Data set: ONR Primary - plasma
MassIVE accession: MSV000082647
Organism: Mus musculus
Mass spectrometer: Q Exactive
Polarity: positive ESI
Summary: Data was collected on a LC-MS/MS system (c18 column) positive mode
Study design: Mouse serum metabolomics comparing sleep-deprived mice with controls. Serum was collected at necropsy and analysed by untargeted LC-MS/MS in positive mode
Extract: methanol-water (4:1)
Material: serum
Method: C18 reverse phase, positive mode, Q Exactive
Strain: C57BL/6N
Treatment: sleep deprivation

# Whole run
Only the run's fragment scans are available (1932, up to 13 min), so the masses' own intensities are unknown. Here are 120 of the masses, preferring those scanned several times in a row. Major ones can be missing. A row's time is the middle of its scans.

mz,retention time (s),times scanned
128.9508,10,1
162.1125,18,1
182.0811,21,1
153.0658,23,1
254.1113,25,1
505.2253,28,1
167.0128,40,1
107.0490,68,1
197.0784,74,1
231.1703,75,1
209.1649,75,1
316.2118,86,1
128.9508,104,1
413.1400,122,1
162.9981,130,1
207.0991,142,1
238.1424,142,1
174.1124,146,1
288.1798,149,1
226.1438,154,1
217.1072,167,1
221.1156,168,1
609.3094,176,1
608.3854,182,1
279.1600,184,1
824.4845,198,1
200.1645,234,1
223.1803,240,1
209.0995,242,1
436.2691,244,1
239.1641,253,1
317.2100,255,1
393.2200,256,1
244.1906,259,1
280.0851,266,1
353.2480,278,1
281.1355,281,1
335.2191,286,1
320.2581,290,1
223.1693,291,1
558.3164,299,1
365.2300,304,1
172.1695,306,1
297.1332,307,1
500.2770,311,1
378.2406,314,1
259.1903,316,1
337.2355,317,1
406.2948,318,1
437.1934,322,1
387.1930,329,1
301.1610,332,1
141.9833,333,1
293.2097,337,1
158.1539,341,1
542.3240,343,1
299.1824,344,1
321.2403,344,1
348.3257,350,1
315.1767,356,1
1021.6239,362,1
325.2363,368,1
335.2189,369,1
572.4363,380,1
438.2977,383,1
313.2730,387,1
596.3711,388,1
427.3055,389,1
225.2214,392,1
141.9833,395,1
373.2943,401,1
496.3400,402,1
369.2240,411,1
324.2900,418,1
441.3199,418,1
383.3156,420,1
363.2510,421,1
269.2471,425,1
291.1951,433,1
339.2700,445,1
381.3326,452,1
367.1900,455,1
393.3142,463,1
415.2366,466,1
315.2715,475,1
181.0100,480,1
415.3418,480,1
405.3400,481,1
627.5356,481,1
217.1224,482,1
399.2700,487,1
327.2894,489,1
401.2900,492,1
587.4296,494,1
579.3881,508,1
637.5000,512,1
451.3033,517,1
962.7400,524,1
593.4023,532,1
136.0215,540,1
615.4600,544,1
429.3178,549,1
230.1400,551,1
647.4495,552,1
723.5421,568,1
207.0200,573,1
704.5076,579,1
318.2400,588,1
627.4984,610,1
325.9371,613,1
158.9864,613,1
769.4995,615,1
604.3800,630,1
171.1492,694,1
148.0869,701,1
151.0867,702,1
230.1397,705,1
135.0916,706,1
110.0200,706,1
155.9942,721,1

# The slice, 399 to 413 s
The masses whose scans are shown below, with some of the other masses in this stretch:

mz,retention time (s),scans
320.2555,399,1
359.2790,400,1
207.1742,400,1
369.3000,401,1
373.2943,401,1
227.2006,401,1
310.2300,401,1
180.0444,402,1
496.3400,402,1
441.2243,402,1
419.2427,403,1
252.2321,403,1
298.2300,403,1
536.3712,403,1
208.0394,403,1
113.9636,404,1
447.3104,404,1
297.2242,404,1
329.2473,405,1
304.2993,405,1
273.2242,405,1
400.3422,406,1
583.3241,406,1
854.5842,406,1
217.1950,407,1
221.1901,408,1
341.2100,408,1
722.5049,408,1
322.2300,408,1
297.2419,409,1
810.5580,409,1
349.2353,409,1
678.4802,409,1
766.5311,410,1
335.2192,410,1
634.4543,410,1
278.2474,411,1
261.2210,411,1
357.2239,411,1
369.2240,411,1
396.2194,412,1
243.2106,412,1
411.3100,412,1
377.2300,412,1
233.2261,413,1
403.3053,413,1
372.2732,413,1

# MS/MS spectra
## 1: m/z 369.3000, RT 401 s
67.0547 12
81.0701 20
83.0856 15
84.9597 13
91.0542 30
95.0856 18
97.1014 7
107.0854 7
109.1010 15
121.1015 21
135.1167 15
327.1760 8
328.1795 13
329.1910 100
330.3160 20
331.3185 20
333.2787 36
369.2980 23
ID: Tentative composition C22H41O4+. Estimated probability 0.87.
Peak formulas, by exact mass:
- m/z 67.0547 C5H7+
- m/z 81.0701 C6H9+
- m/z 83.0856 C6H11+
- m/z 91.0542 C7H7+
- m/z 95.0856 C7H11+
- m/z 97.1014 C7H13+
- m/z 107.0854 C8H11+
- m/z 109.1010 C8H13+
- m/z 121.1015 C9H13+
- m/z 135.1167 C10H15+
- m/z 333.2787 C22H37O2+
- m/z 369.2980 precursor

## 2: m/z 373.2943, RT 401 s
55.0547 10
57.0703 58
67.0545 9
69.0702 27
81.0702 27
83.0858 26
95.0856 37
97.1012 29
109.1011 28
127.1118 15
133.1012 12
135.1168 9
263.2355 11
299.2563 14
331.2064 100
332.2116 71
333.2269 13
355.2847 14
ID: Tentative composition C21H41O5+. Estimated probability 0.80.
Chance of each structure for C21H42O6 [M+H-H2O]+:
- 0.14 9,10,12,13-tetrahydroxyhenicosanoic acid, CCCCCCCCC(O)C(O)CC(O)C(O)CCCCCCCC(=O)O
- 0.86 other
Peak formulas, by exact mass:
- m/z 55.0547 C4H7+
- m/z 57.0703 C4H9+
- m/z 67.0545 C5H7+
- m/z 69.0702 C5H9+
- m/z 81.0702 C6H9+
- m/z 83.0858 C6H11+
- m/z 95.0856 C7H11+
- m/z 97.1012 C7H13+
- m/z 109.1011 C8H13+
- m/z 127.1118 C8H15O+
- m/z 133.1012 C10H13+
- m/z 135.1168 C10H15+
- m/z 355.2847 C21H39O4+

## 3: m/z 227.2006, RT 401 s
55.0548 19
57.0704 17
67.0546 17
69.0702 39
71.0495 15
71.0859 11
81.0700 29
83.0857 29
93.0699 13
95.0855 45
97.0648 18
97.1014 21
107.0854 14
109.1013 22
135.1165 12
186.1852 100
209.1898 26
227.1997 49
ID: Likely formula C14H26O2 ([M+H]+, ion C14H27O2+). Estimated probability 0.93.
Peak formulas, by exact mass:
- m/z 55.0548 C4H7+
- m/z 57.0704 C4H9+
- m/z 67.0546 C5H7+
- m/z 69.0702 C5H9+
- m/z 71.0495 C4H7O+
- m/z 71.0859 C5H11+
- m/z 81.0700 C6H9+
- m/z 83.0857 C6H11+
- m/z 93.0699 C7H9+
- m/z 95.0855 C7H11+
- m/z 97.0648 C6H9O+
- m/z 97.1014 C7H13+
- m/z 107.0854 C8H11+
- m/z 109.1013 C8H13+
- m/z 209.1898 C14H25O+
- m/z 227.1997 precursor

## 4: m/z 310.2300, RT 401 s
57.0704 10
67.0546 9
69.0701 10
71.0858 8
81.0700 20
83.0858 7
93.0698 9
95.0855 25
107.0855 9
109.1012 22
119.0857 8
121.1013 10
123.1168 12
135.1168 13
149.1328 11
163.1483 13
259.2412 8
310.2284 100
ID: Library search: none. No formula scored well. Low-mass fragments fit 163.1483 C12H19+, 149.1328 C11H17+, 135.1168 C10H15+, 123.1168 C9H15+, 121.1013 C9H13+, 119.0857 C9H11+, 109.1012 C8H13+, 107.0855 C8H11+, 95.0855 C7H11+, 93.0698 C7H9+, 83.0858 C6H11+, 81.0700 C6H9+, 71.0858 C5H11+, 69.0701 C5H9+, 67.0546 C5H7+, 57.0704 C4H9+.

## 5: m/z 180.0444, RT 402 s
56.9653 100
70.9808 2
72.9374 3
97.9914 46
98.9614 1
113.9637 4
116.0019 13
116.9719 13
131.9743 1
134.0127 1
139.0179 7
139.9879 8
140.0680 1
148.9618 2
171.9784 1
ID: Likely calcium adduct ion: CaC6H10N3O+. Estimated probability 0.94.

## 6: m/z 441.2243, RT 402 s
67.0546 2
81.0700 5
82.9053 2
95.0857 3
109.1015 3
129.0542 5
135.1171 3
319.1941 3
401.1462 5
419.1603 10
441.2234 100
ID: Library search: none. No formula scored well. Low-mass fragments fit 135.1171 C10H15+, 109.1015 C8H13+, 95.0857 C7H11+, 81.0700 C6H9+, 67.0546 C5H7+.

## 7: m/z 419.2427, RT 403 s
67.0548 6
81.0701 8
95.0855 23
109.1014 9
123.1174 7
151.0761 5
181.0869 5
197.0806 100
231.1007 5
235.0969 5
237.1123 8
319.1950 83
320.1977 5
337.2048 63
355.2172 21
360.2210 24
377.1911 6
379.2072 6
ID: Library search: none. No formula scored well. Low-mass fragments fit 123.1174 C9H15+, 109.1014 C8H13+, 95.0855 C7H11+, 81.0701 C6H9+, 67.0548 C5H7+.

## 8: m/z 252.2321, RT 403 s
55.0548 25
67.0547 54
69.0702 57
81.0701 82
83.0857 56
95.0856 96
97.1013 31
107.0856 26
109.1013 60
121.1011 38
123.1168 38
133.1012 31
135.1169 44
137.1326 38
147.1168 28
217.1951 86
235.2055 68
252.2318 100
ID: A weak lead: FA 16:2 amide, C16H29NO, [M+H]+. Estimated probability 0.55.
Peak formulas, by exact mass:
- m/z 55.0548 C4H7+
- m/z 67.0547 C5H7+
- m/z 69.0702 C5H9+
- m/z 81.0701 C6H9+
- m/z 83.0857 C6H11+
- m/z 95.0856 C7H11+
- m/z 97.1013 C7H13+
- m/z 107.0856 C8H11+
- m/z 109.1013 C8H13+
- m/z 121.1011 C9H13+
- m/z 123.1168 C9H15+
- m/z 133.1012 C10H13+
- m/z 135.1169 C10H15+
- m/z 137.1326 C10H17+
- m/z 217.1951 C16H25+
- m/z 235.2055 C16H27O+
- m/z 252.2318 precursor

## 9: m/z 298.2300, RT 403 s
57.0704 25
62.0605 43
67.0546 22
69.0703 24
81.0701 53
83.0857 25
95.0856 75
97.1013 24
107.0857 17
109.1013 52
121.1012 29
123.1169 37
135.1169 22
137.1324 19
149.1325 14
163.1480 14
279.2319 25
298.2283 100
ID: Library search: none. No formula scored well. Low-mass fragments fit 163.1480 C12H19+, 149.1325 C11H17+, 137.1324 C10H17+, 135.1169 C10H15+, 123.1169 C9H15+, 121.1012 C9H13+, 109.1013 C8H13+, 107.0857 C8H11+, 97.1013 C7H13+, 95.0856 C7H11+, 83.0857 C6H11+, 81.0701 C6H9+, 69.0703 C5H9+, 67.0546 C5H7+, 62.0605 C2H8NO+, 57.0704 C4H9+.

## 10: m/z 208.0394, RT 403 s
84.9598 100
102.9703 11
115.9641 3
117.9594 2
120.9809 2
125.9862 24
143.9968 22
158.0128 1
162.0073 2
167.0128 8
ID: Likely calcium adduct ion: CaC7H10N3O2+. Estimated probability 0.80.

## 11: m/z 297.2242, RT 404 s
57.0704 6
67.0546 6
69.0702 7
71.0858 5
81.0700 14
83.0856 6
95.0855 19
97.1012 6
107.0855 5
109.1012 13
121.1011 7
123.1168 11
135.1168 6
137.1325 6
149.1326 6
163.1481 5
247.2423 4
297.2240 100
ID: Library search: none. Candidate ion formulas, none certain: C18H33OS+ 0.36. Low-mass fragments fit 163.1481 C12H19+, 149.1326 C11H17+, 137.1325 C10H17+, 135.1168 C10H15+, 123.1168 C9H15+, 121.1011 C9H13+, 109.1012 C8H13+, 107.0855 C8H11+, 97.1012 C7H13+, 95.0855 C7H11+, 83.0856 C6H11+, 81.0700 C6H9+, 71.0858 C5H11+, 69.0702 C5H9+, 67.0546 C5H7+, 57.0704 C4H9+.

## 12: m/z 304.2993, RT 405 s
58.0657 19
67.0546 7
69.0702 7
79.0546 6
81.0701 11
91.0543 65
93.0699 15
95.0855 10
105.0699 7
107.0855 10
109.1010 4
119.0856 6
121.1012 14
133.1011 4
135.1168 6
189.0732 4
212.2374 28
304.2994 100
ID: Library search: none. Candidate ion formulas, none certain: C21H38N+ 0.82. Under C21H38N+: fragments: 212.2374 C14H30N+, 135.1168 C10H15+, 133.1011 C10H13+, 121.1012 C9H13+, 119.0856 C9H11+, 109.1010 C8H13+, 107.0855 C8H11+, 105.0699 C8H9+, 95.0855 C7H11+, 93.0699 C7H9+, 91.0543 C7H7+, 81.0701 C6H9+, 79.0546 C6H7+, 69.0702 C5H9+, 67.0546 C5H7+, 58.0657 C3H8N+.

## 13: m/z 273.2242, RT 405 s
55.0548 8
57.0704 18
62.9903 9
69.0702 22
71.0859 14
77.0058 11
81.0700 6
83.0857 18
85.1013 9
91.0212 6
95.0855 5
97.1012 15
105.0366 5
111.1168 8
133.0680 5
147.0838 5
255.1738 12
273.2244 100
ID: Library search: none. Candidate ion formulas, none certain: C16H33OS+ 0.53. The first would be C16H32OS as [M+H]+. Under C16H33OS+: assigned product ions: 147.0838 C7H15OS+, 133.0680 C6H13OS+, 111.1168 C8H15+, 105.0366 C4H9OS+, 97.1012 C7H13+, 95.0855 C7H11+, 91.0212 C3H7OS+, 85.1013 C6H13+, 83.0857 C6H11+, 81.0700 C6H9+, 77.0058 C2H5OS+, 71.0859 C5H11+, 69.0702 C5H9+, 62.9903 CH3OS+, 57.0704 C4H9+, 55.0548 C4H7+.

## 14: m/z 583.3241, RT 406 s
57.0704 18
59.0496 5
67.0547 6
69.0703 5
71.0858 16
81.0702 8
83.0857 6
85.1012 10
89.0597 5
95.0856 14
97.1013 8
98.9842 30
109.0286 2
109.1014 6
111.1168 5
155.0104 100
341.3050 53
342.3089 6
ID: Probably LPI 18:0, C27H53O12P, as [M+H-H2O]+. Estimated probability 0.84.
Peak formulas, by exact mass:
- m/z 57.0704 C4H9+
- m/z 59.0496 C3H7O+
- m/z 67.0547 C5H7+
- m/z 69.0703 C5H9+
- m/z 71.0858 C5H11+
- m/z 81.0702 C6H9+
- m/z 83.0857 C6H11+
- m/z 85.1012 C6H13+
- m/z 89.0597 C4H9O2+
- m/z 95.0856 C7H11+
- m/z 97.1013 C7H13+
- m/z 98.9842 H4O4P+
- m/z 109.1014 C8H13+
- m/z 111.1168 C8H15+
- m/z 155.0104 C3H8O5P+
- m/z 341.3050 C21H41O3+

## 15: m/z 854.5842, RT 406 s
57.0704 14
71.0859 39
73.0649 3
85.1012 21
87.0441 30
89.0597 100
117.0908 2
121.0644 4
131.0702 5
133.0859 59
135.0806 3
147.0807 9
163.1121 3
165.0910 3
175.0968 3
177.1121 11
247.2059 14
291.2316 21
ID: Tentatively CCCCCCCCCc1ccc(OCCOCCOCCOCCOCCOCCOCCOCCOCCOCCOCCOCCOCCOCCO)cc1 or a related isomer (C43H80O15, [M+NH4]+). Estimated probability 0.52. Class: Phenol ethers.
Chance of each structure for C43H80O15 [M+NH4]+:
- 0.33 CCCCCCCCCc1ccc(OCCOCCOCCOCCOCCOCCOCCOCCOCCOCCOCCOCCOCCOCCO)cc1
- 0.06 CCC(C)CCC(CC)c1ccc(OCCOCCOCCOCCOCCOCCOCCOCCOCCOCCOCCOCCOCCOCCO)cc1
- 0.04 CCCCCCC(C)(C)c1ccc(OCCOCCOCCOCCOCCOCCOCCOCCOCCOCCOCCOCCOCCOCCO)cc1
- 0.57 other
Peak formulas, by exact mass:
- m/z 57.0704 C4H9+
- m/z 71.0859 C5H11+
- m/z 85.1012 C6H13+
- m/z 87.0441 C4H7O2+
- m/z 89.0597 C4H9O2+
- m/z 121.0644 C8H9O+
- m/z 131.0702 C6H11O3+
- m/z 133.0859 C6H13O3+
- m/z 147.0807 C10H11O+
- m/z 177.1121 C8H17O4+
- m/z 247.2059 C17H27O+
- m/z 291.2316 C19H31O2+

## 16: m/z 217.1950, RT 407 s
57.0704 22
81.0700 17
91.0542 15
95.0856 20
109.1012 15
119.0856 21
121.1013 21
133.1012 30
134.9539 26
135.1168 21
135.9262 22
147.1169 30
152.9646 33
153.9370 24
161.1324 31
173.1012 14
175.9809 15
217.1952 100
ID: Composition C16H25+; not identified further. Estimated probability 1.00.
Peak formulas, by exact mass:
- m/z 57.0704 C4H9+
- m/z 81.0700 C6H9+
- m/z 91.0542 C7H7+
- m/z 95.0856 C7H11+
- m/z 109.1012 C8H13+
- m/z 119.0856 C9H11+
- m/z 121.1013 C9H13+
- m/z 133.1012 C10H13+
- m/z 135.1168 C10H15+
- m/z 147.1169 C11H15+
- m/z 161.1324 C12H17+
- m/z 217.1952 precursor

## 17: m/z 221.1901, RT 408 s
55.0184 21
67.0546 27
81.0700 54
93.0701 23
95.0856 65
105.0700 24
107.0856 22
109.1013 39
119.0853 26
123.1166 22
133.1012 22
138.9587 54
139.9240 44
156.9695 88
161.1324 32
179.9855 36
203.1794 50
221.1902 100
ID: Likely formula C15H24O ([M+H]+, ion C15H25O+). Estimated probability 0.84.
Peak formulas, by exact mass:
- m/z 55.0184 C3H3O+
- m/z 67.0546 C5H7+
- m/z 81.0700 C6H9+
- m/z 93.0701 C7H9+
- m/z 95.0856 C7H11+
- m/z 105.0700 C8H9+
- m/z 107.0856 C8H11+
- m/z 109.1013 C8H13+
- m/z 119.0853 C9H11+
- m/z 123.1166 C9H15+
- m/z 133.1012 C10H13+
- m/z 161.1324 C12H17+
- m/z 203.1794 C15H23+
- m/z 221.1902 precursor

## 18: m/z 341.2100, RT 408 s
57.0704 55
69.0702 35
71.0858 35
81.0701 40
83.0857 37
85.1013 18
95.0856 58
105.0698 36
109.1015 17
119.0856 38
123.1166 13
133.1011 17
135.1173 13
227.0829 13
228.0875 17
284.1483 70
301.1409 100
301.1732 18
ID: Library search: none. No formula scored well. Low-mass fragments fit 135.1173 C10H15+, 133.1011 C10H13+, 123.1166 C9H15+, 119.0856 C9H11+, 109.1015 C8H13+, 105.0698 C8H9+, 95.0856 C7H11+, 85.1013 C6H13+, 83.0857 C6H11+, 81.0701 C6H9+, 71.0858 C5H11+, 69.0702 C5H9+, 57.0704 C4H9+.

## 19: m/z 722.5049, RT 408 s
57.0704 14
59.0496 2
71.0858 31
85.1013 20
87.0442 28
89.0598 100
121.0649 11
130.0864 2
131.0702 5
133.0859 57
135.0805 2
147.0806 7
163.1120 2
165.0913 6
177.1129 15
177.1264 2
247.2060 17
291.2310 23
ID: Tentatively CCCCCCCCCc1ccc(OCCOCCOCCOCCOCCOCCOCCOCCOCCOCCOCCO)cc1 or a related isomer (C37H68O12, [M+NH4]+). Estimated probability 0.53. Class: Phenol ethers.
Chance of each structure for C37H68O12 [M+NH4]+:
- 0.37 CCCCCCCCCc1ccc(OCCOCCOCCOCCOCCOCCOCCOCCOCCOCCOCCO)cc1
- 0.11 CCCCCCC(C)(C)c1ccc(OCCOCCOCCOCCOCCOCCOCCOCCOCCOCCOCCO)cc1
- 0.06 CCC(C)CCC(CC)c1ccc(OCCOCCOCCOCCOCCOCCOCCOCCOCCOCCOCCO)cc1
- 0.46 other
Peak formulas, by exact mass:
- m/z 57.0704 C4H9+
- m/z 71.0858 C5H11+
- m/z 85.1013 C6H13+
- m/z 87.0442 C4H7O2+
- m/z 89.0598 C4H9O2+
- m/z 121.0649 C8H9O+
- m/z 131.0702 C6H11O3+
- m/z 133.0859 C6H13O3+
- m/z 147.0806 C10H11O+
- m/z 165.0913 C10H13O2+
- m/z 177.1129 C8H17O4+
- m/z 247.2060 C17H27O+
- m/z 291.2310 C19H31O2+

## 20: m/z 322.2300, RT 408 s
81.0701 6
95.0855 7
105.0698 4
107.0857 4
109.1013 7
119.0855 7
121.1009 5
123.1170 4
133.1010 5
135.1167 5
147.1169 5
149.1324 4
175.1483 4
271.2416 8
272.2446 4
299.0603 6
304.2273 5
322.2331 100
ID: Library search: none. No formula scored well. Low-mass fragments fit 149.1324 C11H17+, 147.1169 C11H15+, 135.1167 C10H15+, 133.1010 C10H13+, 123.1170 C9H15+, 121.1009 C9H13+, 119.0855 C9H11+, 109.1013 C8H13+, 107.0857 C8H11+, 105.0698 C8H9+, 95.0855 C7H11+, 81.0701 C6H9+.

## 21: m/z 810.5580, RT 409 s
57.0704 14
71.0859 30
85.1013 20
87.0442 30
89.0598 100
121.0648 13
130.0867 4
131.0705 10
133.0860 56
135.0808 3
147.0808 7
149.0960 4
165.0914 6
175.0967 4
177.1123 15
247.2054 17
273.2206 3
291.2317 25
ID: Tentatively CCCCCCCCCc1ccc(OCCOCCOCCOCCOCCOCCOCCOCCOCCOCCOCCOCCOCCO)cc1 or a related isomer (C41H76O14, [M+NH4]+). Estimated probability 0.52.
Chance of each structure for C41H76O14 [M+NH4]+:
- 0.23 CCCCCCCCCc1ccc(OCCOCCOCCOCCOCCOCCOCCOCCOCCOCCOCCOCCOCCO)cc1
- 0.05 CCCCCCC(C)(C)c1ccc(OCCOCCOCCOCCOCCOCCOCCOCCOCCOCCOCCOCCOCCO)cc1
- 0.05 CCC(C)CCC(CC)c1ccc(OCCOCCOCCOCCOCCOCCOCCOCCOCCOCCOCCOCCOCCO)cc1
- 0.03 CCCCCC(C)(CC)c1ccc(OCCOCCOCCOCCOCCOCCOCCOCCOCCOCCOCCOCCOCCO)cc1
- 0.64 other
Peak formulas, by exact mass:
- m/z 57.0704 C4H9+
- m/z 71.0859 C5H11+
- m/z 85.1013 C6H13+
- m/z 87.0442 C4H7O2+
- m/z 89.0598 C4H9O2+
- m/z 121.0648 C8H9O+
- m/z 131.0705 C6H11O3+
- m/z 133.0860 C6H13O3+
- m/z 147.0808 C10H11O+
- m/z 165.0914 C10H13O2+
- m/z 175.0967 C8H15O4+
- m/z 177.1123 C8H17O4+
- m/z 247.2054 C17H27O+
- m/z 291.2317 C19H31O2+

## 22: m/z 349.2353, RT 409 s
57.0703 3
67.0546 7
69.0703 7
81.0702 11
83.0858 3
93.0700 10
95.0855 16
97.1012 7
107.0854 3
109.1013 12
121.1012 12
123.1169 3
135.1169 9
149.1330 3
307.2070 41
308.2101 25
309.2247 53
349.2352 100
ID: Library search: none. No formula scored well. Low-mass fragments fit 149.1330 C11H17+, 135.1169 C10H15+, 123.1169 C9H15+, 121.1012 C9H13+, 109.1013 C8H13+, 107.0854 C8H11+, 97.1012 C7H13+, 95.0855 C7H11+, 93.0700 C7H9+, 83.0858 C6H11+, 81.0702 C6H9+, 69.0703 C5H9+, 67.0546 C5H7+, 57.0703 C4H9+.

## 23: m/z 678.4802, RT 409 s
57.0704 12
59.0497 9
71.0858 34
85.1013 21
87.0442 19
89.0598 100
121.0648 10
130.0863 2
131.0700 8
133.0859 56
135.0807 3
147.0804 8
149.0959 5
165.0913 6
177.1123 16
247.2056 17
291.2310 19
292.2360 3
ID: Likely formula C35H64O11 ([M+NH4]+, ion C35H68NO11+). Estimated probability 0.98. Class: Phenol ethers.
Chance of each structure for C35H64O11 [M+NH4]+:
- 0.29 CCCCCCCCCc1ccc(OCCOCCOCCOCCOCCOCCOCCOCCOCCOCCO)cc1
- 0.14 CCCCCCC(C)(C)c1ccc(OCCOCCOCCOCCOCCOCCOCCOCCOCCOCCO)cc1
- 0.06 CC(C)C(C)CC(C)(C)c1ccc(OCCOCCOCCOCCOCCOCCOCCOCCOCCOCCO)cc1
- 0.03 CC(C)CCCCCCc1ccc(OCCOCCOCCOCCOCCOCCOCCOCCOCCOCCO)cc1
- 0.48 other
Peak formulas, by exact mass:
- m/z 57.0704 C4H9+
- m/z 59.0497 C3H7O+
- m/z 71.0858 C5H11+
- m/z 85.1013 C6H13+
- m/z 87.0442 C4H7O2+
- m/z 89.0598 C4H9O2+
- m/z 121.0648 C8H9O+
- m/z 131.0700 C6H11O3+
- m/z 133.0859 C6H13O3+
- m/z 147.0804 C10H11O+
- m/z 149.0959 C10H13O+
- m/z 165.0913 C10H13O2+
- m/z 177.1123 C8H17O4+
- m/z 247.2056 C17H27O+
- m/z 291.2310 C19H31O2+

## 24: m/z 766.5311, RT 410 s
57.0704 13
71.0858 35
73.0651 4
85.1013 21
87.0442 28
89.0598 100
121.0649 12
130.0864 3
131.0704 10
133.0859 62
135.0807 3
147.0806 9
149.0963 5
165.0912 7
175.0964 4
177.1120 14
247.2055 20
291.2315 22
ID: Tentatively CCCCCCCCCc1ccc(OCCOCCOCCOCCOCCOCCOCCOCCOCCOCCOCCOCCO)cc1 or a related isomer (C39H72O13, [M+NH4]+). Estimated probability 0.52.
Chance of each structure for C39H72O13 [M+NH4]+:
- 0.33 CCCCCCCCCc1ccc(OCCOCCOCCOCCOCCOCCOCCOCCOCCOCCOCCOCCO)cc1
- 0.04 CCCCCCC(C)(C)c1ccc(OCCOCCOCCOCCOCCOCCOCCOCCOCCOCCOCCOCCO)cc1
- 0.63 other
Peak formulas, by exact mass:
- m/z 57.0704 C4H9+
- m/z 71.0858 C5H11+
- m/z 85.1013 C6H13+
- m/z 87.0442 C4H7O2+
- m/z 89.0598 C4H9O2+
- m/z 121.0649 C8H9O+
- m/z 131.0704 C6H11O3+
- m/z 133.0859 C6H13O3+
- m/z 147.0806 C10H11O+
- m/z 149.0963 C10H13O+
- m/z 165.0912 C10H13O2+
- m/z 175.0964 C8H15O4+
- m/z 177.1120 C8H17O4+
- m/z 247.2055 C17H27O+
- m/z 291.2315 C19H31O2+

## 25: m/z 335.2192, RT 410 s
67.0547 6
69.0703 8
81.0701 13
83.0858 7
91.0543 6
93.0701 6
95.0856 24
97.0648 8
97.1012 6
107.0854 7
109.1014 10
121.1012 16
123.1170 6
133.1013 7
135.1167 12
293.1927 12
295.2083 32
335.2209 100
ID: Likely formula C18H32O4 ([M+Na]+, ion C18H32NaO4+). Estimated probability 0.80.
Peak formulas, by exact mass:
- m/z 67.0547 C5H7+
- m/z 69.0703 C5H9+
- m/z 81.0701 C6H9+
- m/z 83.0858 C6H11+
- m/z 91.0543 C7H7+
- m/z 93.0701 C7H9+
- m/z 95.0856 C7H11+
- m/z 97.0648 C6H9O+
- m/z 97.1012 C7H13+
- m/z 107.0854 C8H11+
- m/z 109.1014 C8H13+
- m/z 121.1012 C9H13+
- m/z 123.1170 C9H15+
- m/z 133.1013 C10H13+
- m/z 135.1167 C10H15+
- m/z 335.2209 precursor

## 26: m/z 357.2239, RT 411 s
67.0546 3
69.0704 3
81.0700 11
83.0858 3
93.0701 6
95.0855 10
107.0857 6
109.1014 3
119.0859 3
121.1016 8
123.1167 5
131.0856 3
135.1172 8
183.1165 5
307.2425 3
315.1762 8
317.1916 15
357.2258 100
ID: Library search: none. No formula scored well. Precursor loses C3H6 to 315.1762. Low-mass fragments fit 135.1172 C10H15+, 131.0856 C10H11+, 123.1167 C9H15+, 121.1016 C9H13+, 119.0859 C9H11+, 109.1014 C8H13+, 107.0857 C8H11+, 95.0855 C7H11+, 93.0701 C7H9+, 83.0858 C6H11+, 81.0700 C6H9+, 69.0704 C5H9+, 67.0546 C5H7+.

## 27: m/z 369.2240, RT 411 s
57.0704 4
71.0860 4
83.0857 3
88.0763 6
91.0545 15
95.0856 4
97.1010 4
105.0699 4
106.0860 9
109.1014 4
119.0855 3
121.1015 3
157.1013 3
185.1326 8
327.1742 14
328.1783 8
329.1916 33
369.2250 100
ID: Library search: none. No formula scored well. Low-mass fragments fit 157.1013 C12H13+, 121.1015 C9H13+, 119.0855 C9H11+, 109.1014 C8H13+, 106.0860 C4H12NO2+, 105.0699 C8H9+, 97.1010 C7H13+, 95.0856 C7H11+, 91.0545 C7H7+, 88.0763 C4H10NO+, 83.0857 C6H11+, 71.0860 C5H11+, 57.0704 C4H9+. Often a marker: 91.0545 (benzyl or tropylium); isomers are possible.

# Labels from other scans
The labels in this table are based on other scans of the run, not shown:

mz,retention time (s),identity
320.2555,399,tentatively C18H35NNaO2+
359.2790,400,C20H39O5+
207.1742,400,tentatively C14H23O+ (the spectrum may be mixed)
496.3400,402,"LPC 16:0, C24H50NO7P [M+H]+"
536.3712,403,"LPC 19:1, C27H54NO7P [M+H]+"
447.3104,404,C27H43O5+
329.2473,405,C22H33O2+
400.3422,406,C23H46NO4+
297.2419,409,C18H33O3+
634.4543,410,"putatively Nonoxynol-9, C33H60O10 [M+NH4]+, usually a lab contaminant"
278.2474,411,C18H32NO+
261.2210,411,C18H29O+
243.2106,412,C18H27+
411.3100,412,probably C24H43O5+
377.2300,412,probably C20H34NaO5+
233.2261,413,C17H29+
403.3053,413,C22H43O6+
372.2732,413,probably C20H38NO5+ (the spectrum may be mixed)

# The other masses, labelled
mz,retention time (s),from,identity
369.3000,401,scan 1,tentatively C22H41O4+
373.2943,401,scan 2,tentatively C21H41O5+
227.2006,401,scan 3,probably C14H26O2 [M+H]+
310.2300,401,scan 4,no label
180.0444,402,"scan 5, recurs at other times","probably a calcium adduct ion (perhaps background, or a peak's tail)"
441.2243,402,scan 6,no label
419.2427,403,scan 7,no label
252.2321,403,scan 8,"tentatively FA 16:2 amide, C16H29NO [M+H]+"
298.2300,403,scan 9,no label
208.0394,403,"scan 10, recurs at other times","probably a calcium adduct ion (perhaps background, or a peak's tail)"
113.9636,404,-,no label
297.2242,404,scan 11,no label
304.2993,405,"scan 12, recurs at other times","no label (perhaps background, or a peak's tail)"
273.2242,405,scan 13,no label
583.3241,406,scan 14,"likely LPI 18:0, C27H53O12P [M+H-H2O]+"
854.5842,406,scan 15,"tentatively CCCCCCCCCc1ccc(OCCOCCOCCOCCOCCOCCOCCOCCOCCOCCOCCOCCOCCOCCO)cc1 or an isomer, C43H80O15 [M+NH4]+, usually a lab contaminant"
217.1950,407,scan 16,C16H25+
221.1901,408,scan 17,probably C15H24O [M+H]+
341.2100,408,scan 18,no label
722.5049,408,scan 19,"tentatively CCCCCCCCCc1ccc(OCCOCCOCCOCCOCCOCCOCCOCCOCCOCCOCCO)cc1 or an isomer, C37H68O12 [M+NH4]+, usually a lab contaminant"
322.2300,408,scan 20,no label
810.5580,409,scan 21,"tentatively CCCCCCCCCc1ccc(OCCOCCOCCOCCOCCOCCOCCOCCOCCOCCOCCOCCOCCO)cc1 or an isomer, C41H76O14 [M+NH4]+, usually a lab contaminant"
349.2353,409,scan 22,no label
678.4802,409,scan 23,"probably C35H64O11 [M+NH4]+, in a PEG-type series, so probably a contaminant"
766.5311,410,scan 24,"tentatively CCCCCCCCCc1ccc(OCCOCCOCCOCCOCCOCCOCCOCCOCCOCCOCCOCCO)cc1 or an isomer, C39H72O13 [M+NH4]+, usually a lab contaminant"
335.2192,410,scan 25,probably C18H32O4 [M+Na]+
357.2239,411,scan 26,no label
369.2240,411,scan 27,no label
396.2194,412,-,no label